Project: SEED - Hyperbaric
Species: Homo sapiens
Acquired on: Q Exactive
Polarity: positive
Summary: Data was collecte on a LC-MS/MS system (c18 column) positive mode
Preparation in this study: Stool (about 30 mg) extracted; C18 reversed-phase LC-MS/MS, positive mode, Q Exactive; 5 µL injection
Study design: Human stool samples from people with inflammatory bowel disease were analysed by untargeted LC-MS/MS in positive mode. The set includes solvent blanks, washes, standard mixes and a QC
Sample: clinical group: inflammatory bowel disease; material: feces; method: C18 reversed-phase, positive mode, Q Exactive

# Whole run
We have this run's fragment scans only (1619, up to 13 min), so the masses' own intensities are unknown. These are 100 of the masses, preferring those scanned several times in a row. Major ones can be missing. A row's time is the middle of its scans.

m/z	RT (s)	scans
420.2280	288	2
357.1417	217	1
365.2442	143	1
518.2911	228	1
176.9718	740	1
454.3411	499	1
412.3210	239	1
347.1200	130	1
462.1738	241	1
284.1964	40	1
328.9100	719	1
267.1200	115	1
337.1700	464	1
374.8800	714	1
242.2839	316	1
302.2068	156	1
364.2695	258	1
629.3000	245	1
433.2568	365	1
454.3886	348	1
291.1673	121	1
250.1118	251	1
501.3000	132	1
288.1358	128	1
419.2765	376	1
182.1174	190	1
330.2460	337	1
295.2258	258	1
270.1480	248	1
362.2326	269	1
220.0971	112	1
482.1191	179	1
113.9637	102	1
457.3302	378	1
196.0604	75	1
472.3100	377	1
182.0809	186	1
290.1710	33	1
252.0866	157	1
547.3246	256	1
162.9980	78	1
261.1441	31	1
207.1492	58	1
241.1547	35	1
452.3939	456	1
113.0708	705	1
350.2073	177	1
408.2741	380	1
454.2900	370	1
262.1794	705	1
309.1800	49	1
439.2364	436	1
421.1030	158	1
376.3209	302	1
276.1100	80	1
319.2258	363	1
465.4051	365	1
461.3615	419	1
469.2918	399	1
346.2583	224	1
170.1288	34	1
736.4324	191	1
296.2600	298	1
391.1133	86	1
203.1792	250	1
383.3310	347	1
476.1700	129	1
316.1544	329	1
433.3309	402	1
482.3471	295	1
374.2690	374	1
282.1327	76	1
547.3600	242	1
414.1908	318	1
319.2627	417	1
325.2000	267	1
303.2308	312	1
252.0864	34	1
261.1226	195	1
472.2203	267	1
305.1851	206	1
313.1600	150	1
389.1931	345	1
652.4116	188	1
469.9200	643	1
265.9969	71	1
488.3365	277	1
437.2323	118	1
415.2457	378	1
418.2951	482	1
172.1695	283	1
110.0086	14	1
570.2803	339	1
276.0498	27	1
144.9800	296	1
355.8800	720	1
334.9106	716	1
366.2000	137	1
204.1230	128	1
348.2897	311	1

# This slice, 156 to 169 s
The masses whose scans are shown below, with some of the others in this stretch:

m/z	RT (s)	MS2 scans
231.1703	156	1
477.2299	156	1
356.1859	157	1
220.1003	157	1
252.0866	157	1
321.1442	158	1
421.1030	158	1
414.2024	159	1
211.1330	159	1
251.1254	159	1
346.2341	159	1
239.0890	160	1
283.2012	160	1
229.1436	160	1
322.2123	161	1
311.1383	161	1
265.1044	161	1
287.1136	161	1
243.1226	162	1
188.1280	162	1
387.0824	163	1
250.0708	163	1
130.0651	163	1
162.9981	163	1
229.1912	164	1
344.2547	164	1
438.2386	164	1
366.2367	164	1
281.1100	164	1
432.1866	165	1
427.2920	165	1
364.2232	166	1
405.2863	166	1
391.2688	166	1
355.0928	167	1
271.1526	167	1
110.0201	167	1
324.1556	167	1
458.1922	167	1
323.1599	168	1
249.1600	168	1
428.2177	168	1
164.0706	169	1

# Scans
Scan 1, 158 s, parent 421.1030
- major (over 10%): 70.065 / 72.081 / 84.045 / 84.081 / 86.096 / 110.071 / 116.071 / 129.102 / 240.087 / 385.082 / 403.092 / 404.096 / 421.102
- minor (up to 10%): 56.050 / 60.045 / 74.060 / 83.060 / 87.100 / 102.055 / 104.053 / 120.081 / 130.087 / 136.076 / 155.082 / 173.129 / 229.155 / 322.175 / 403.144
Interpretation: [M+H]+ of C22H16N2O7; a weak lead is C.I. Disperse Blue 27, O=C1c2c(O)ccc(Nc3ccc(CCO)cc3)c2C(=O)c2c([N+](=O)[O-])ccc(O)c21 or something close to it.

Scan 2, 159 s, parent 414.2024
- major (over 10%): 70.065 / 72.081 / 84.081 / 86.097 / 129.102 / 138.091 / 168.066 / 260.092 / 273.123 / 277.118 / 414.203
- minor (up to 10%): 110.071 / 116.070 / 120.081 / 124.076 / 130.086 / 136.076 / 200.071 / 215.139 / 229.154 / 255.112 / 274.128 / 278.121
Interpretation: Formula candidates: C22H28N3O5+ 0.72. If right, neutral C22H27N3O5, [M+H]+. Under C22H28N3O5+: fragments: 277.118 C14H17N2O4+, 273.123 C15H17N2O3+, 260.092 C14H14NO4+, 255.112 C15H15N2O2+, 229.154 C11H21N2O3+, 200.071 C12H10NO2+, 168.066 C8H10NO3+, 138.091 C8H12NO+, 136.076 C8H10NO+, 129.102 C6H13N2O+, 124.076 C7H10NO+, 120.081 C8H10N+, 116.070 C5H10NO2+, 110.071 C5H8N3+, 86.097 C5H12N+, 84.081 C5H10N+, 72.081 C4H10N+, 70.065 C4H8N+.

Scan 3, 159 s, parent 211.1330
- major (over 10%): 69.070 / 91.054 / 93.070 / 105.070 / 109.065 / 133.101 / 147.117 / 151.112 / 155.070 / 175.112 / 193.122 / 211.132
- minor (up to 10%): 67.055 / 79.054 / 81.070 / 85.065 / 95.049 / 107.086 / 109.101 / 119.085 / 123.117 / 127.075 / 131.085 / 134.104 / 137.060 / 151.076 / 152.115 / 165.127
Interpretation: Putatively Jasmonic acid (C12H18O3, [M+H]+): CCC=CCC1C(=O)CCC1CC(=O)O.
Fragment ions:
67.055: C5H7+
69.070: C5H9+ (*CC=CCC)
79.054: C6H7+
81.070: C6H9+
85.065: C5H9O+
91.054: C7H7+
93.070: C7H9+
95.049: C6H7O+
105.070: C8H9+
107.086: C8H11+
109.065: C7H9O+
109.101: C8H13+
119.085: C9H11+
123.117: C9H15+
127.075: C7H11O2+
131.085: C10H11+
133.101: C10H13+
137.060: C8H9O2+
147.117: C11H15+
151.076: C9H11O2+
151.112: C10H15O+ (*C1CCC(=O)C1CC=CCC)
155.070: C8H11O3+ (*CC1C(=O)CCC1CC(=O)O)
165.127: C11H17O+
175.112: C12H15O+
193.122: C12H17O2+
211.132: C12H19O3+ precursor

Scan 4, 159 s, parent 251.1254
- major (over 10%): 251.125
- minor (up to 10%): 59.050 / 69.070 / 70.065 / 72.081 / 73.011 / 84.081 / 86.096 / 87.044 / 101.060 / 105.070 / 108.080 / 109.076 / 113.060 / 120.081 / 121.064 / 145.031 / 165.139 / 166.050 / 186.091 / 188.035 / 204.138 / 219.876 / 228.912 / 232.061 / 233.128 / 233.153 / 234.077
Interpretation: Fragments with one fitting formula: 120.081 C8H10N+, 113.060 C6H9O2+, 109.076 C6H9N2+, 108.080 C7H10N+, 101.060 C5H9O2+, 87.044 C4H7O2+, 86.096 C5H12N+, 84.081 C5H10N+, 72.081 C4H10N+, 70.065 C4H8N+, 69.070 C5H9+, 59.050 C3H7O+. Possible markers: 120.081 (phenylalanine immonium), 86.096 (leucine or isoleucine immonium), 84.081 (lysine or pipecolate immonium).

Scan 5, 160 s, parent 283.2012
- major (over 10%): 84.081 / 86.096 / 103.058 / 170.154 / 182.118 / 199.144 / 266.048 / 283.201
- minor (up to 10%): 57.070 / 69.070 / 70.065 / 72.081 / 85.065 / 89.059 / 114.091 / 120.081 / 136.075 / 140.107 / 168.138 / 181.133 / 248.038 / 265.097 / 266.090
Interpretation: Tentative composition C15H27N2O3+.
Fragment ions:
57.070: C4H9+
69.070: C5H9+
70.065: C4H8N+
72.081: C4H10N+
84.081: C5H10N+
85.065: C5H9O+
86.096: C5H12N+
120.081: C8H10N+
136.075: C8H10NO+
168.138: C10H18NO+
170.154: C10H20NO+
182.118: C10H16NO2+
199.144: C10H19N2O2+
283.201: C15H27N2O3+ precursor

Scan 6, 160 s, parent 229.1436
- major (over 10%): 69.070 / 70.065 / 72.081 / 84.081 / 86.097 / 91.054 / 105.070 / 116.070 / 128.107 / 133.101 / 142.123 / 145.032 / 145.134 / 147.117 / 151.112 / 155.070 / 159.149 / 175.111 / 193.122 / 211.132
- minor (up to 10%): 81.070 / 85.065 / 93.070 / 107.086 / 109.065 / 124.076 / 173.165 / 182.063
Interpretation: Mass differences fit H2O to 211.132, 2 H2O to 193.122, 3 H2O to 175.111. Fragments with one fitting formula: 159.149 C8H19N2O+, 155.070 C8H11O3+, 151.112 C10H15O+, 107.086 C8H11+, 86.097 C5H12N+, 85.065 C5H9O+, 84.081 C5H10N+, 72.081 C4H10N+, 70.065 C4H8N+, 69.070 C5H9+. Possible markers: 86.097 (leucine or isoleucine immonium), 84.081 (lysine or pipecolate immonium), 70.065 (proline immonium).

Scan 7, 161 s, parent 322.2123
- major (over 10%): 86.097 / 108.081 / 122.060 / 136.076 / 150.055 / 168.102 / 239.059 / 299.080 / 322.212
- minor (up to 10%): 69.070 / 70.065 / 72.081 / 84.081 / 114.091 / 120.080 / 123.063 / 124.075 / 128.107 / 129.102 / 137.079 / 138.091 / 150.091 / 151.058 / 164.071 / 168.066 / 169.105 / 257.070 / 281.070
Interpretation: Tentative composition C17H28N3O3+.
Fragment ions:
69.070: C5H9+
70.065: C4H8N+
72.081: C4H10N+
84.081: C5H10N+
86.097: C5H12N+
108.081: C7H10N+
114.091: C6H12NO+
120.080: C8H10N+
122.060: C7H8NO+
124.075: C7H10NO+
128.107: C7H14NO+
129.102: C6H13N2O+
136.076: C8H10NO+
138.091: C8H12NO+
150.055: C8H8NO2+
150.091: C9H12NO+
164.071: C9H10NO2+
168.066: C8H10NO3+
168.102: C9H14NO2+
322.212: C17H28N3O3+ precursor

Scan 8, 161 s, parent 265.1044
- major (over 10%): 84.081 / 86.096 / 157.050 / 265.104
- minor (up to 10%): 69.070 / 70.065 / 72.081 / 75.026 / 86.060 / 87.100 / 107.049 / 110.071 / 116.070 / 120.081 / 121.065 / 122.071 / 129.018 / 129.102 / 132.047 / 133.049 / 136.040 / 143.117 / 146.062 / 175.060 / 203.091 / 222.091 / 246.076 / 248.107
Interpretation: Fragments with one fitting formula: 129.102 C6H13N2O+, 122.071 C6H8N3+, 120.081 C8H10N+, 110.071 C5H8N3+, 107.049 C7H7O+, 86.096 C5H12N+, 84.081 C5H10N+, 72.081 C4H10N+, 70.065 C4H8N+, 69.070 C5H9+. Possible markers: 120.081 (phenylalanine immonium), 86.096 (leucine or isoleucine immonium), 84.081 (lysine or pipecolate immonium).

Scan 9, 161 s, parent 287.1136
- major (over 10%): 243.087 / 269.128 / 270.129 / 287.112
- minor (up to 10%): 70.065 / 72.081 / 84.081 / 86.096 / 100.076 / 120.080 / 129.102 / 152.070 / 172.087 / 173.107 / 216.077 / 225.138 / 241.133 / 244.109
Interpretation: Fragments with one fitting formula: 172.087 C10H10N3+, 86.096 C5H12N+, 84.081 C5H10N+.

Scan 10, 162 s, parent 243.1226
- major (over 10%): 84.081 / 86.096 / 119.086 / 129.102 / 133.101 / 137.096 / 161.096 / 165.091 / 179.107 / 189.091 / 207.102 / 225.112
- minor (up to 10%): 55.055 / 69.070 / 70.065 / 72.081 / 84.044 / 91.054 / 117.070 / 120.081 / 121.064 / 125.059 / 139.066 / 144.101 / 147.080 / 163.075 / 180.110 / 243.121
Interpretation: Mass differences fit H2O to 225.112, 2 H2O to 207.102, 3 H2O to 189.091, CH2O2 + H2O to 179.107. Fragments with one fitting formula: 137.096 C9H13O+, 133.101 C10H13+, 119.086 C9H11+, 86.096 C5H12N+, 84.081 C5H10N+, 72.081 C4H10N+, 70.065 C4H8N+. Possible markers: 86.096 (leucine or isoleucine immonium), 84.081 (lysine or pipecolate immonium).

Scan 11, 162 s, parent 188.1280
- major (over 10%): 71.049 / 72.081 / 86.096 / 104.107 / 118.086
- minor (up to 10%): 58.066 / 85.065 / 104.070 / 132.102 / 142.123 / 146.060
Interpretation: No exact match. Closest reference: a known compound, CCCC(NC(=O)CC)C(=O)O ([M+H]+ 174.1125), shifted by +14.0157 (+CH2). Ion C9H18NO3+, neutral C9H17NO3. Likely change: one more CH2 (methylated form or homolog). The formula is firmer than the structure.
Fragment ions:
58.066: C3H8N+
71.049: C4H7O+
72.081: C4H10N+
85.065: C5H9O+
86.096: C5H12N+
104.070: C4H10NO2+
104.107: C5H14NO+
118.086: C5H12NO2+
132.102: C6H14NO2+
142.123: C8H16NO+

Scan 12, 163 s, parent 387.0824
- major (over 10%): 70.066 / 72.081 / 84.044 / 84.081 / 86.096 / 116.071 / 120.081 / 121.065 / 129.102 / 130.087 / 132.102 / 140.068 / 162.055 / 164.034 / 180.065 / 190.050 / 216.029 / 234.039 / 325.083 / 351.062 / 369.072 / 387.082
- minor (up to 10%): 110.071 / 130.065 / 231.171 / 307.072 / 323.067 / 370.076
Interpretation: Tentative composition C18H15N2O8+.
Fragment ions:
70.066: C4H8N+
84.044: C4H6NO+
120.081: C8H10N+
121.065: C8H9O+
130.065: C9H8N+
162.055: C9H8NO2+
164.034: C8H6NO3+
180.065: C9H10NO3+
190.050: C10H8NO3+
216.029: C11H6NO4+
234.039: C11H8NO5+
307.072: C17H11N2O4+
323.067: C17H11N2O5+
325.083: C17H13N2O5+
351.062: C18H11N2O6+
369.072: C18H13N2O7+
387.082: C18H15N2O8+ precursor

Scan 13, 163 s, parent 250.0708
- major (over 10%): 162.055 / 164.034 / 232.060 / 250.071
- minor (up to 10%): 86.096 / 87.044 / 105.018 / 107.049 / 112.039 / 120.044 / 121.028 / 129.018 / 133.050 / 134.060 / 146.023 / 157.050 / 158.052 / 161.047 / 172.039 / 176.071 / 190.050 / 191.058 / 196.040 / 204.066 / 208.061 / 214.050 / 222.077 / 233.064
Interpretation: C12H12NO5+; most likely C12H11NO5 as [M+H]+. No structure assigned.
Fragment ions:
87.044: C4H7O2+
107.049: C7H7O+
112.039: C5H6NO2+
120.044: C7H6NO+
121.028: C7H5O2+
129.018: C5H5O4+
134.060: C8H8NO+
157.050: C7H9O4+
162.055: C9H8NO2+
164.034: C8H6NO3+
176.071: C10H10NO2+
190.050: C10H8NO3+
204.066: C11H10NO3+
208.061: C10H10NO4+
214.050: C12H8NO3+
232.060: C12H10NO4+
250.071: C12H12NO5+ precursor

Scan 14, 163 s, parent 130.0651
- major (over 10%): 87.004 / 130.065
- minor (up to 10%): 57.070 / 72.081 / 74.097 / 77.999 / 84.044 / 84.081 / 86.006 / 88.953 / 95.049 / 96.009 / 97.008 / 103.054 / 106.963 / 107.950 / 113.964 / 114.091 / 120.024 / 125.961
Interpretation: Composition C9H8N+; not identified further. Possibly formed in the source.

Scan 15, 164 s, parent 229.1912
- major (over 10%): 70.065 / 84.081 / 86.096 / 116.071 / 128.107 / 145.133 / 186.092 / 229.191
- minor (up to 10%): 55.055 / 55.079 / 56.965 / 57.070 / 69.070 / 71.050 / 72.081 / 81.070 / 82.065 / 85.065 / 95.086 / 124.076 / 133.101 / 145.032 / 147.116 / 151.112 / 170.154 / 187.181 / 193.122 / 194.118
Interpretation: C12H25N2O2+; most likely C12H24N2O2 as [M+H]+. No structure assigned.
Fragment ions:
57.070: C4H9+
69.070: C5H9+
70.065: C4H8N+
71.050: C4H7O+
72.081: C4H10N+
84.081: C5H10N+
86.096: C5H12N+
116.071: C5H10NO2+
124.076: C7H10NO+
128.107: C7H14NO+
133.101: C10H13+
145.133: C7H17N2O+
147.116: C11H15+
151.112: C10H15O+
170.154: C10H20NO+
229.191: C12H25N2O2+ precursor
Possible structures for C12H24N2O2 [M+H]+ (probability):
CCCCC(=O)NCCCCCNC(C)=O (in silico): 0.07
CC(=O)NCCCCCNC(=O)CC(C)C (in silico): 0.05
not listed: 0.88

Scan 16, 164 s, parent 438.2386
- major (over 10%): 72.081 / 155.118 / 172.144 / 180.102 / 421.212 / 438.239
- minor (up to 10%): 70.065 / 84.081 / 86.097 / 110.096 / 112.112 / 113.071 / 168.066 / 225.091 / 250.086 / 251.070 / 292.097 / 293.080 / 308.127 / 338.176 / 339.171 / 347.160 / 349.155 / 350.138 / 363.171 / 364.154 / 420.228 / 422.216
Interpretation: C25H31N3O4, [M+H]+: Lunarine or an isomer (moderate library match). O=C1CCC23C=CC(O)=NCCCCNCCCN=C(O)C=Cc4ccc(c2c4)OC3C1. (Coumarans).
Fragment ions:
70.065: C4H8N+
72.081: C4H10N+
84.081: C5H10N+
110.096: C7H12N+
112.112: C7H14N+
113.071: C5H9N2O+
155.118: C8H15N2O+
172.144: C8H18N3O+
225.091: C15H13O2+
251.070: C16H11O3+
292.097: C18H14NO3+
338.176: C21H24NO3+
339.171: C20H23N2O3+
349.155: C21H21N2O3+
350.138: C21H20NO4+
363.171: C22H23N2O3+
364.154: C22H22NO4+
420.228: C25H30N3O3+
421.212: C25H29N2O4+
438.239: C25H32N3O4+ precursor

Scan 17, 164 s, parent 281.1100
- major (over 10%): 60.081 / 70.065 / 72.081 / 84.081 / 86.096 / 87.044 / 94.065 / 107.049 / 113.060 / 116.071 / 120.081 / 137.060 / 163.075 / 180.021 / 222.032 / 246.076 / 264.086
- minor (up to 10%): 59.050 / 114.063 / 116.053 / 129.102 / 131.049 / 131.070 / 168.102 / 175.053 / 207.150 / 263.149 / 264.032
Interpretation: Fragments with one fitting formula: 131.070 C6H11O3+, 129.102 C6H13N2O+, 120.081 C8H10N+, 116.071 C5H10NO2+, 113.060 C6H9O2+, 107.049 C7H7O+, 94.065 C6H8N+, 87.044 C4H7O2+, 86.096 C5H12N+, 84.081 C5H10N+, 72.081 C4H10N+, 70.065 C4H8N+, 60.081 C3H10N+, 59.050 C3H7O+. Possible markers: 86.096 (leucine or isoleucine immonium), 84.081 (lysine or pipecolate immonium), 70.065 (proline immonium).

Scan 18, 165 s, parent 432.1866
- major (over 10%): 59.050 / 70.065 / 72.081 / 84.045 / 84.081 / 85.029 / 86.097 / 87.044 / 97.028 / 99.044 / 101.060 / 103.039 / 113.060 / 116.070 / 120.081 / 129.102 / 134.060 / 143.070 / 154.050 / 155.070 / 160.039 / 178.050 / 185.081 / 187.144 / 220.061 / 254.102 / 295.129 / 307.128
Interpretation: Tentative composition C19H30NO10+.
Fragment ions:
59.050: C3H7O+
70.065: C4H8N+
72.081: C4H10N+
84.045: C4H6NO+
84.081: C5H10N+
85.029: C4H5O2+
86.097: C5H12N+
87.044: C4H7O2+
97.028: C5H5O2+
99.044: C5H7O2+
101.060: C5H9O2+
103.039: C4H7O3+
113.060: C6H9O2+
116.070: C5H10NO2+
120.081: C8H10N+
134.060: C8H8NO+
143.070: C7H11O3+
154.050: C7H8NO3+
155.070: C8H11O3+
160.039: C9H6NO2+
178.050: C9H8NO3+
185.081: C9H13O4+
220.061: C11H10NO4+
254.102: C12H16NO5+

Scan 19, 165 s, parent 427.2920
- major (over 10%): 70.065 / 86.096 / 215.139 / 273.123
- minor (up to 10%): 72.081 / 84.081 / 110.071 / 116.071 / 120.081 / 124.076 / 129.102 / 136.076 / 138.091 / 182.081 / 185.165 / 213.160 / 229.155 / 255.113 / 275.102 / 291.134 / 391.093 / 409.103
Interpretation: Composition C21H39N4O5+; not identified further. A better scan would help confirm this. Some main peaks are unassigned, so the spectrum may be mixed.

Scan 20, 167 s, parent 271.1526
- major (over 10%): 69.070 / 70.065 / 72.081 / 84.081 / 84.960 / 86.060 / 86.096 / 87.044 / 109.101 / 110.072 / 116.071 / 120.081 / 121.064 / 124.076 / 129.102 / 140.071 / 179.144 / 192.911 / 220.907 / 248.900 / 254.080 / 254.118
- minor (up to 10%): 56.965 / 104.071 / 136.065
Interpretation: Mass differences fit C6H10O5 to 109.101. Fragments with one fitting formula: 129.102 C6H13N2O+, 124.076 C7H10NO+, 120.081 C8H10N+, 109.101 C8H13+, 104.071 C4H10NO2+, 87.044 C4H7O2+, 86.096 C5H12N+, 86.060 C4H8NO+, 84.081 C5H10N+, 72.081 C4H10N+, 70.065 C4H8N+, 69.070 C5H9+. Possible markers: 120.081 (phenylalanine immonium), 86.096 (leucine or isoleucine immonium), 84.081 (lysine or pipecolate immonium).

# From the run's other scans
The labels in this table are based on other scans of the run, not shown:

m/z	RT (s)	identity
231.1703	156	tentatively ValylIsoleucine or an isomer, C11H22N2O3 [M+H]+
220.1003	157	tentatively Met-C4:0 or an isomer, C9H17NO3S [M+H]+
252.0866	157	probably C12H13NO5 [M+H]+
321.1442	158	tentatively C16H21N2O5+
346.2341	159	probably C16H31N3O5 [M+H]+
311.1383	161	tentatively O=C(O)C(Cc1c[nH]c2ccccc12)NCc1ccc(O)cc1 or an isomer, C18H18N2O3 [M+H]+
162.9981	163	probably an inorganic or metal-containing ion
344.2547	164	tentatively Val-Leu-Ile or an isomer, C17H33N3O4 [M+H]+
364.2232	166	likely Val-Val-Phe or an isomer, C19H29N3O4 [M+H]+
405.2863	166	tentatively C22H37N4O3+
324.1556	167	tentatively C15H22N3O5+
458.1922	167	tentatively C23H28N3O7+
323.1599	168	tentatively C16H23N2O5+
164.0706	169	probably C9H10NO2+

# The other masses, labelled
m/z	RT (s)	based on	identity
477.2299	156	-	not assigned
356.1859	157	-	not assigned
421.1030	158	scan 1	tentatively C.I. Disperse Blue 27 or an isomer, C22H16N2O7 [M+H]+
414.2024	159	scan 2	not assigned
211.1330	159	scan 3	putatively Jasmonic acid, C12H18O3 [M+H]+
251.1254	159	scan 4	not assigned
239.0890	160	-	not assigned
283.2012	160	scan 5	tentatively C15H27N2O3+
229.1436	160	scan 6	not assigned
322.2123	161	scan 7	tentatively C17H28N3O3+
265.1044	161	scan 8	not assigned
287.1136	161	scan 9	not assigned
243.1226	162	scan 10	not assigned
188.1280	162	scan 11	probably C9H17NO3 [M+H]+
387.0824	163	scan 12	tentatively C18H15N2O8+
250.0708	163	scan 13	probably C12H11NO5 [M+H]+
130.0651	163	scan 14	probably C9H8N+
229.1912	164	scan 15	probably C12H24N2O2 [M+H]+
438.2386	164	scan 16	tentatively Lunarine or an isomer, C25H31N3O4 [M+H]+
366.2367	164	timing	probably [M+Na]+ of the molecule that gives 344.2547 (tentatively Val-Leu-Ile or an isomer)
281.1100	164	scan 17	not assigned
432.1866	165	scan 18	tentatively C19H30NO10+
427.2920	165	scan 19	probably C21H39N4O5+ (the spectrum may be mixed)
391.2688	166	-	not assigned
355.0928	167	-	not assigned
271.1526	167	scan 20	not assigned
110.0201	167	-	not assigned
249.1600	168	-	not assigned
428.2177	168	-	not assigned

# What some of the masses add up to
- At 164 s, 2 masses probably come from one molecule, tentatively Val-Leu-Ile or an isomer (C17H33N3O4): 344.2547 [M+H]+ and 366.2367 [M+Na]+.